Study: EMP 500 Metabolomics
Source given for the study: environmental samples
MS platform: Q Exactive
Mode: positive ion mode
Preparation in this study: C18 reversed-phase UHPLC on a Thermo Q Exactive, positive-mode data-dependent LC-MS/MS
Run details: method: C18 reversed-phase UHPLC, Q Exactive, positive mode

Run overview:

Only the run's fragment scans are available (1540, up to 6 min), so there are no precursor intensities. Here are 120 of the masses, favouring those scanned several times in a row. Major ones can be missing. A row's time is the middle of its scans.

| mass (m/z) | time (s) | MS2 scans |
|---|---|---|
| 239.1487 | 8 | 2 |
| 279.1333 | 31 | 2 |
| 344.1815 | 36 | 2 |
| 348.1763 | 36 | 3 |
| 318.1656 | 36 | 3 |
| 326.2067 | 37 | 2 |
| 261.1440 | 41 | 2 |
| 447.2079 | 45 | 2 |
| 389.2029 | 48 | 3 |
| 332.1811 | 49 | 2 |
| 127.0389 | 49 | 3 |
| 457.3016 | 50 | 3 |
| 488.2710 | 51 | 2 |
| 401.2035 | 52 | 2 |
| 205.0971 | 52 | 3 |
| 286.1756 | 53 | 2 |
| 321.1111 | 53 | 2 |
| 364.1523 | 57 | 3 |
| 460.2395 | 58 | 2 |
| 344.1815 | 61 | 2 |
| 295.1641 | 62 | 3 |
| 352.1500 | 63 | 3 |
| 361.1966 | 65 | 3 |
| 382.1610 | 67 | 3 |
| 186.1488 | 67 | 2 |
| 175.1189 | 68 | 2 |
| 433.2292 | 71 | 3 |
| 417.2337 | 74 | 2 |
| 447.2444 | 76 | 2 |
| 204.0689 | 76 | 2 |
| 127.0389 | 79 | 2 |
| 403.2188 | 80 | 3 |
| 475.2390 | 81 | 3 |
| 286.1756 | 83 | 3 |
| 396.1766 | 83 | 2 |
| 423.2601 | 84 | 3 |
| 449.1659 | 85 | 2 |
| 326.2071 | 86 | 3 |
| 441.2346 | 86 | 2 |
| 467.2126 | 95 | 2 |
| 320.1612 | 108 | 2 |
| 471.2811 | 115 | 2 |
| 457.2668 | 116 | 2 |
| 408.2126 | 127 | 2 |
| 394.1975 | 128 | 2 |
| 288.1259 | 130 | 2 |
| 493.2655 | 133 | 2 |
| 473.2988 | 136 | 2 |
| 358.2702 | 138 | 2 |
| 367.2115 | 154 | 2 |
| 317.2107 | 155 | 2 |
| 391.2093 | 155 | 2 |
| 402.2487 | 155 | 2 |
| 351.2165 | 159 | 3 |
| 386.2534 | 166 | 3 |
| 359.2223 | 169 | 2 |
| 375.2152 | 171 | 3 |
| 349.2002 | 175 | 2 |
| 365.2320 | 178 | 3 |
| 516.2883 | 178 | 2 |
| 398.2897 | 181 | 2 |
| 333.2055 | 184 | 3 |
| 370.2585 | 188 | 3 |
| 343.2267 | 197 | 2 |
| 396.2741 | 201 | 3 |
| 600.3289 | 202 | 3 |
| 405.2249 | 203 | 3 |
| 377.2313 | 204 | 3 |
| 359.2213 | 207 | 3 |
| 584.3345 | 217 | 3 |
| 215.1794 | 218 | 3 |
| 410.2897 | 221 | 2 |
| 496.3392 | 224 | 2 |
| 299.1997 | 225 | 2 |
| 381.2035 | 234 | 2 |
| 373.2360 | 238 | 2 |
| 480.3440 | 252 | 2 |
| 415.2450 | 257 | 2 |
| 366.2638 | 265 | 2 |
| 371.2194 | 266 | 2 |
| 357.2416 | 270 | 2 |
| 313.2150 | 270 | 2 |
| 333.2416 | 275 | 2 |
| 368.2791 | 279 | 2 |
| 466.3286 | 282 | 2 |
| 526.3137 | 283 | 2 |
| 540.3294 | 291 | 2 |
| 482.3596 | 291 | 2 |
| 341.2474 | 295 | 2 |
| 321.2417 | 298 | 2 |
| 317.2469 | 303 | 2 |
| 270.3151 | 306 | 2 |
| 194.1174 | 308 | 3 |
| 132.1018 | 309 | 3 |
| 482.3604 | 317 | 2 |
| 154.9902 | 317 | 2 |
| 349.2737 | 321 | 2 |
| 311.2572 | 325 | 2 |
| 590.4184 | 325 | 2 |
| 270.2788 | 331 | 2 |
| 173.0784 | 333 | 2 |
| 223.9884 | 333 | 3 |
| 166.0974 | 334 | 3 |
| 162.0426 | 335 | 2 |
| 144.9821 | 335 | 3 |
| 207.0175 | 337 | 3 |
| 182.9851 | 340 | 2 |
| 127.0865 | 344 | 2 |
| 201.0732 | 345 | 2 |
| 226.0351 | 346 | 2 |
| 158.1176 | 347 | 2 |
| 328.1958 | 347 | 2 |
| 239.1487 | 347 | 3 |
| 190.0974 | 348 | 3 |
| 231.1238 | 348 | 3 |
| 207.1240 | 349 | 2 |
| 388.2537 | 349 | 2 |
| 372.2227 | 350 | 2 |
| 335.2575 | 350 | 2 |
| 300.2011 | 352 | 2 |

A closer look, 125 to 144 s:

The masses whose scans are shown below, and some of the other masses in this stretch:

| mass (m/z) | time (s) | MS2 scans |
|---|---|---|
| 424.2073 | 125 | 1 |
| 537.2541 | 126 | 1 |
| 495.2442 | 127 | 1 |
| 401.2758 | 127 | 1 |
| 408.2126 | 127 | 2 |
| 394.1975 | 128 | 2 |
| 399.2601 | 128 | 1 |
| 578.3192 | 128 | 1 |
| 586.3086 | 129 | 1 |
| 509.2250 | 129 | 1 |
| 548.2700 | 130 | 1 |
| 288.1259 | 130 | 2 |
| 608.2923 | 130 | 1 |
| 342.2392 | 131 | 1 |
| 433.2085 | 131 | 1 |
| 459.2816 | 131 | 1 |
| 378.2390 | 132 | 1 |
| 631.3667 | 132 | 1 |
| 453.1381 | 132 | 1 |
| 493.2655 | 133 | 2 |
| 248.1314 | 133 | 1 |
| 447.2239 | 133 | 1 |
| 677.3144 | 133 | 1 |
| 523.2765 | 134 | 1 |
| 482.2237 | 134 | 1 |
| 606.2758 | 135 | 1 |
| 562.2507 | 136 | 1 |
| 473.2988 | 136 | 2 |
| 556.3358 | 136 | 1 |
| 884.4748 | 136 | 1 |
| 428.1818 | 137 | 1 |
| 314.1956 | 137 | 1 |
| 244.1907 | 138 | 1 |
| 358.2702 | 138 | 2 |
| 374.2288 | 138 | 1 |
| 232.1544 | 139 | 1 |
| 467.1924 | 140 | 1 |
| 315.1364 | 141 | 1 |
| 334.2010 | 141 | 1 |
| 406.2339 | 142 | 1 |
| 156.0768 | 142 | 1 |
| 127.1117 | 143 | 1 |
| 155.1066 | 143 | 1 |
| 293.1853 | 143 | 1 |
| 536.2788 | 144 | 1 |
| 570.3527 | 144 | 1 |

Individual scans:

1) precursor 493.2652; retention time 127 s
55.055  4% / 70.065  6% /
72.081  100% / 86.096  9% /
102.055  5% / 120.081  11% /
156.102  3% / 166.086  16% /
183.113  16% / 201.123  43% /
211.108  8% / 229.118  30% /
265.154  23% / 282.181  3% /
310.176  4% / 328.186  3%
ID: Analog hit: Glu-Val-Phe | CC(C)C(NC(=O)C(N)CCC(=O)O)C(=O)NC(Cc1ccccc1)C(=O)O | [M+H]+ | delta +99.0684 | +C5H9NO. (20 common, 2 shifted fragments) That gives C24H36N4O7 ([M+H]+). Probably a valine-size residue added; the site is not known. The link is tentative.

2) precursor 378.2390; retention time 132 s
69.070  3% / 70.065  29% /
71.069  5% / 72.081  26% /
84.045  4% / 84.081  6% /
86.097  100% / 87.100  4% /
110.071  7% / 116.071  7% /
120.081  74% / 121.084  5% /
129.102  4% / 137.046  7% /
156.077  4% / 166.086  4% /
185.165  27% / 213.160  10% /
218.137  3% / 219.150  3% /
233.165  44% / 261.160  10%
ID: Fragments: 233.165 C14H21N2O+, 120.081 C8H10N+, 86.097 C5H12N+, 70.065 C4H8N+. Ion C20H32N3O4+, likely [M+H]+ of C20H31N3O4; structure open.
Possible structures for C20H31N3O4 [M+H]+ (probability): Ile-Phe-Val, CCC(C)C(N)C(=O)NC(Cc1ccccc1)C(=O)NC(C(=O)O)C(C)C 23% | Leu-Phe-Val, CC(C)CC(N)C(=O)NC(Cc1ccccc1)C(=O)NC(C(=O)O)C(C)C 5% | Leu-Val-Phe, CC(C)CC(N)C(=O)NC(C(=O)NC(Cc1ccccc1)C(=O)O)C(C)C 4% | not listed 68%

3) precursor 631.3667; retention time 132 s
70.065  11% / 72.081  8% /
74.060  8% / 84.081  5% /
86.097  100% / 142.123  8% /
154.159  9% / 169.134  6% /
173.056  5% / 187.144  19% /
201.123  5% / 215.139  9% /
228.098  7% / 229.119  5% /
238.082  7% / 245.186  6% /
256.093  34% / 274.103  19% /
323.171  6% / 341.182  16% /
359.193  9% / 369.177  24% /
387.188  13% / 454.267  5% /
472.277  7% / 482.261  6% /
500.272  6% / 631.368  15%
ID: Small ions: 154.159 C10H20N+, 142.123 C8H16NO+, 86.097 C5H12N+, 72.081 C4H10N+, 70.065 C4H8N+. Often a marker: 86.097 (leucine or isoleucine immonium); isomers are possible. No formula scored well. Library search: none.

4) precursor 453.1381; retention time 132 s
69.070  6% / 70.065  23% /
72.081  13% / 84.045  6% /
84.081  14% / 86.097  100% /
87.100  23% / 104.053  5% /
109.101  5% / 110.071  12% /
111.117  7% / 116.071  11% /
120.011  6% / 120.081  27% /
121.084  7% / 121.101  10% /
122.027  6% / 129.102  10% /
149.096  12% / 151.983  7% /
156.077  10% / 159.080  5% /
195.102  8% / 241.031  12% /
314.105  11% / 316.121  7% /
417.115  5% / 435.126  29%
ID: Small ions: 120.081 C8H10N+, 86.097 C5H12N+, 84.081 C5H10N+, 72.081 C4H10N+, 70.065 C4H8N+. Often a marker: 120.081 (phenylalanine immonium), 70.065 (proline immonium); isomers are possible. No formula scored well. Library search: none.

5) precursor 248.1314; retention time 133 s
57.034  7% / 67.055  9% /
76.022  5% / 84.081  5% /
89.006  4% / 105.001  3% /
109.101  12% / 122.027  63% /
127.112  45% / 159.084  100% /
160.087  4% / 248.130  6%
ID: Fragment formulas: 159.084 C8H15OS+, 127.112 C8H15O+, 122.027 C3H8NO2S+, 109.101 C8H13+. Ion C11H22NO3S+, likely [M+H]+ of C11H21NO3S; structure open. Class: Carboxylic acids and derivatives.
Possible structures for C11H21NO3S [M+H]+ (probability): CCCCCC(=O)CCSCC(N)C(=O)O (in silico) 16% | not listed 84%

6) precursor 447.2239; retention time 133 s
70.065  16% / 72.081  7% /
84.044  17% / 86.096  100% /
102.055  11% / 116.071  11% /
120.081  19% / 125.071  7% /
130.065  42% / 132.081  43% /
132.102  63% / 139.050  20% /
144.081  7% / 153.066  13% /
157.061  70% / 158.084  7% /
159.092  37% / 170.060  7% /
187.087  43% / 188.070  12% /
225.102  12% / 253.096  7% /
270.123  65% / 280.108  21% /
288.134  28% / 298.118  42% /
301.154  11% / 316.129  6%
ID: Assigned product ions: 270.123 C15H16N3O2+, 187.087 C11H11N2O+, 157.061 C6H9N2O3+, 132.102 C6H14NO2+, 132.081 C9H10N+, 86.096 C5H12N+. The ion is C22H31N4O6+. Class: Polypeptides. May be an in-source fragment.

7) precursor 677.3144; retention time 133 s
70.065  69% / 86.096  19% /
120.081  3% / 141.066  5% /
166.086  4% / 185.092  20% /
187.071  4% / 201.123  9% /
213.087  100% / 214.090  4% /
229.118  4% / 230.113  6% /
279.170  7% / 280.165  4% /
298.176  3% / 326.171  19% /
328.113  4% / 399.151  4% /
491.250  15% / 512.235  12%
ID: Small ions: 86.096 C5H12N+, 70.065 C4H8N+. Often a marker: 86.096 (leucine or isoleucine immonium), 70.065 (proline immonium); isomers are possible. No formula scored well. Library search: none.

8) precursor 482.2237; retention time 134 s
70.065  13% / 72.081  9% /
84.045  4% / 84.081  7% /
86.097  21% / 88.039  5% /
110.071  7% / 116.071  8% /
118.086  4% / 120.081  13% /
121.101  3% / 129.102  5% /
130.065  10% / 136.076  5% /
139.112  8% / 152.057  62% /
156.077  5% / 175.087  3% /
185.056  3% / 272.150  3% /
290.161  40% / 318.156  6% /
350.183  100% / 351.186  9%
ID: Mass differences fit C5H8O4 to 350.183. Small ions: 130.065 C9H8N+, 120.081 C8H10N+, 86.097 C5H12N+, 72.081 C4H10N+, 70.065 C4H8N+. Formula candidates: C21H32N5O8+, score 0.08. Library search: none.

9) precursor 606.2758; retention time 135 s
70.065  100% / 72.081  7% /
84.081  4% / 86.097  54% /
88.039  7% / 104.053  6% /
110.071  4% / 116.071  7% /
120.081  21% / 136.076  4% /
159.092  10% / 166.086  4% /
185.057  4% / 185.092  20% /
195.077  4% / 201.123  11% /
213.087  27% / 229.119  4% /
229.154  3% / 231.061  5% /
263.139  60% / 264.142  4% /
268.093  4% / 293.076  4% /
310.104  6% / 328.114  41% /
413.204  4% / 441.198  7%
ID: Ion C28H40N5O10+, likely [M+H]+ of C28H39N5O10; structure open.
Possible structures for C28H39N5O10 [M+H]+ (probability): CCC(C)C(NC(=O)C(CC(=O)O)NC(=O)C(N)CC(=O)O)C(=O)N1CCCC1C(=O)NC(Cc1ccccc1)C(=O)O 32% | CCC(C)C(N)C(=O)NC(CC(=O)O)C(=O)NC(Cc1ccccc1)C(=O)N1CCCC1C(=O)NC(CC(=O)O)C(=O)O (in silico) 7% | not listed 61%

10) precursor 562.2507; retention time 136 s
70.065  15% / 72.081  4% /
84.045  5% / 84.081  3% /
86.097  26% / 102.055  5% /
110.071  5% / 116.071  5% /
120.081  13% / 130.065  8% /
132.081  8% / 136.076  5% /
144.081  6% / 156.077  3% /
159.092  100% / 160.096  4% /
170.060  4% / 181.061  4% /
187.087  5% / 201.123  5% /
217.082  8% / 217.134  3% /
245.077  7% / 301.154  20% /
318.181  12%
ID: Assigned product ions: 159.092 C10H11N2+, 86.097 C5H12N+. Ion C26H36N5O9+, likely [M+H]+ of C26H35N5O9; structure open.

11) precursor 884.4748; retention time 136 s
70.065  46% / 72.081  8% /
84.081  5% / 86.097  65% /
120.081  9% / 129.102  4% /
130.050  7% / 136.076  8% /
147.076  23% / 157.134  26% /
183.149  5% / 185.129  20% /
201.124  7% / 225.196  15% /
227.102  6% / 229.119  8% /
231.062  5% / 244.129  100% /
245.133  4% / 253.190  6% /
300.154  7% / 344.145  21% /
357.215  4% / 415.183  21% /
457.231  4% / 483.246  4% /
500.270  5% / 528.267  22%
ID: Small ions: 157.134 C8H17N2O+, 147.076 C5H11N2O3+, 120.081 C8H10N+, 86.097 C5H12N+, 70.065 C4H8N+. Often a marker: 86.097 (leucine or isoleucine immonium), 70.065 (proline immonium); isomers are possible. No formula scored well. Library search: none.

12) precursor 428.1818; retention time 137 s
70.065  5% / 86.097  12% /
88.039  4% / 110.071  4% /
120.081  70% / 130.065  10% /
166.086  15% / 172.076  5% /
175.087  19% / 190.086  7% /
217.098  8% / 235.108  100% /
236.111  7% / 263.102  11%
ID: Assigned product ions: 235.108 C12H15N2O3+, 120.081 C8H10N+. [M+H]+ of C22H25N3O6; probably Asp-Phe-Phe, NC(CC(=O)O)C(=O)NC(Cc1ccccc1)C(=O)NC(Cc1ccccc1)C(=O)O or a near isomer. Class: Polypeptides.

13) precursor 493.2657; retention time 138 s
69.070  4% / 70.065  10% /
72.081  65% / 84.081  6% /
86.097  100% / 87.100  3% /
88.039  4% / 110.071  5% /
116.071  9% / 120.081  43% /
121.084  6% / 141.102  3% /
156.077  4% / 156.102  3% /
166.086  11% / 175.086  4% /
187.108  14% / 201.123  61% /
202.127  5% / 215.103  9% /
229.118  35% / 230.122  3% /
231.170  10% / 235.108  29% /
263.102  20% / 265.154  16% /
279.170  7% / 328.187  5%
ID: Ion C24H37N4O7+, likely [M+H]+ of C24H36N4O7; structure open. Class: Polypeptides.

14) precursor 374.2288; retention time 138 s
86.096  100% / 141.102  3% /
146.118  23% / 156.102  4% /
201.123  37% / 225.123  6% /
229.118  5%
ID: Ion C17H32N3O6+, likely [M+H]+ of C17H31N3O6; structure open. Class: Polypeptides.

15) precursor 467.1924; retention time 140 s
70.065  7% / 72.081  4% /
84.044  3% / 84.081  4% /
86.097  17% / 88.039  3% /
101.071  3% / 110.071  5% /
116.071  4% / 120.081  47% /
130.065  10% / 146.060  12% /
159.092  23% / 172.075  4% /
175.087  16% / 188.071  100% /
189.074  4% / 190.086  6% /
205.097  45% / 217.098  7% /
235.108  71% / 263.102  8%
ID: Tentatively NC(CC(=O)O)C(=O)NC(Cc1ccccc1)C(=O)NC(Cc1c[nH]c2ccccc12)C(=O)O or a related isomer (C24H26N4O6, [M+H]+). Class: Polypeptides.
Possible structures for C24H26N4O6 [M+H]+ (probability): NC(CC(=O)O)C(=O)NC(Cc1ccccc1)C(=O)NC(Cc1c[nH]c2ccccc12)C(=O)O 39% | NC(Cc1ccccc1)C(=O)NC(CC(=O)O)C(=O)NC(Cc1c[nH]c2ccccc12)C(=O)O 15% | not listed 46%

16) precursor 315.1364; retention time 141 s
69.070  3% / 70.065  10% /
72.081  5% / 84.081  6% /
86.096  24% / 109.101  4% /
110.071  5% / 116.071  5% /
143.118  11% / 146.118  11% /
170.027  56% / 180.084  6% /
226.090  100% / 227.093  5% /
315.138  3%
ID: Small ions: 146.118 C7H16NO2+, 143.118 C7H15N2O+, 86.096 C5H12N+, 84.081 C5H10N+, 70.065 C4H8N+. Often a marker: 86.096 (leucine or isoleucine immonium); isomers are possible. Formula candidates: C14H23N2O4S+, score 0.51. If right, neutral C14H22N2O4S, [M+H]+. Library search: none.

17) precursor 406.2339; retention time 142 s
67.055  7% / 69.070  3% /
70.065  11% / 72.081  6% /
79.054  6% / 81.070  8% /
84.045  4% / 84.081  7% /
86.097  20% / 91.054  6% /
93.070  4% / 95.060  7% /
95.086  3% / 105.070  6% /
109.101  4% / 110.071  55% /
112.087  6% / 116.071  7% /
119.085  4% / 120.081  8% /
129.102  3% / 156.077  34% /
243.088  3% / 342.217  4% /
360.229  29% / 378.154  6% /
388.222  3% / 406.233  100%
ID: Mass differences fit CH2O2 to 360.229. Ion C21H32N3O5+, likely [M+H]+ of C21H31N3O5; structure open.

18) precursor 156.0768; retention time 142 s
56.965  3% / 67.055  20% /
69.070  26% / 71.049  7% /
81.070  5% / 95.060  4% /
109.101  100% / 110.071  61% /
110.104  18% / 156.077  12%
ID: Mass differences fit CH2O2 to 110.071. Ion C6H10N3O2+, likely [M+H]+ of C6H9N3O2; structure open.

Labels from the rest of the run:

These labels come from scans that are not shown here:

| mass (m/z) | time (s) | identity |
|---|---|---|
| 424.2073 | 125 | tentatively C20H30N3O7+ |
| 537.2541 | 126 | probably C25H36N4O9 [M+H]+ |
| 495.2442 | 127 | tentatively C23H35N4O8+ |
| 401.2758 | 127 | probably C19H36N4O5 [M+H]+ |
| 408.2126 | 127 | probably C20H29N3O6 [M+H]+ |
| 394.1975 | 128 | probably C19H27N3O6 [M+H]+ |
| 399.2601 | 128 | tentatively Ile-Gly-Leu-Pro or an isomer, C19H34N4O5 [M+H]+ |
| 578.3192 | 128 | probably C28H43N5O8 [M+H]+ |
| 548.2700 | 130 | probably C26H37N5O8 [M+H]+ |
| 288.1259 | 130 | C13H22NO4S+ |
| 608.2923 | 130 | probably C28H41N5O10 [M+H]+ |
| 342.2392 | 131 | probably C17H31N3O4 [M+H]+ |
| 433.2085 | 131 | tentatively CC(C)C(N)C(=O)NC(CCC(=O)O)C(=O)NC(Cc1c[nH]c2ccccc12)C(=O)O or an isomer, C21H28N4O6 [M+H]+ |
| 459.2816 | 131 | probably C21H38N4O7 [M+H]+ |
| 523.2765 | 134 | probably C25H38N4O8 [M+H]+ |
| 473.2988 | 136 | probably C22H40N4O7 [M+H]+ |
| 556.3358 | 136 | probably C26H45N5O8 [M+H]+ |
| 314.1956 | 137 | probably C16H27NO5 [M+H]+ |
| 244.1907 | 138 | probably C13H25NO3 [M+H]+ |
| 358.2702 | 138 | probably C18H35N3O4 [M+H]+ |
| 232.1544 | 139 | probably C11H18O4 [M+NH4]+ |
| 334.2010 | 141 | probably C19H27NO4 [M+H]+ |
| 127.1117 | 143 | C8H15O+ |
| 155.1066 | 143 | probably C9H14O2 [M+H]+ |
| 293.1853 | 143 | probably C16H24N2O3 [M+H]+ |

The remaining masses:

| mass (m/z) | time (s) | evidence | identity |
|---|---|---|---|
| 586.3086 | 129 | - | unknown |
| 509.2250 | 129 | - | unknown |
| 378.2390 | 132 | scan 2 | probably C20H31N3O4 [M+H]+ |
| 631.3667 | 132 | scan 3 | unknown |
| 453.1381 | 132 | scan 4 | unknown |
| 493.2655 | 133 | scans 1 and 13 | probably C24H36N4O7 [M+H]+ |
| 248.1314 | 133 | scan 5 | probably C11H21NO3S [M+H]+ |
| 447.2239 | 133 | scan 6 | C22H31N4O6+ |
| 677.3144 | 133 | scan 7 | unknown |
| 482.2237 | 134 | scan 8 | unknown |
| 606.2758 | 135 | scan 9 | probably C28H39N5O10 [M+H]+ |
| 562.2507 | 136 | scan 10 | probably C26H35N5O9 [M+H]+ |
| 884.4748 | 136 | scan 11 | unknown |
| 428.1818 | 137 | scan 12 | likely Asp-Phe-Phe or an isomer, C22H25N3O6 [M+H]+ |
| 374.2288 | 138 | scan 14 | probably C17H31N3O6 [M+H]+ |
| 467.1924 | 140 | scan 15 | tentatively NC(CC(=O)O)C(=O)NC(Cc1ccccc1)C(=O)NC(Cc1c[nH]c2ccccc12)C(=O)O or an isomer, C24H26N4O6 [M+H]+ |
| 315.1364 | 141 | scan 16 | unknown |
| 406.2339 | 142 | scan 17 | probably C21H31N3O5 [M+H]+ |
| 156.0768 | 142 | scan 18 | probably C6H9N3O2 [M+H]+ |
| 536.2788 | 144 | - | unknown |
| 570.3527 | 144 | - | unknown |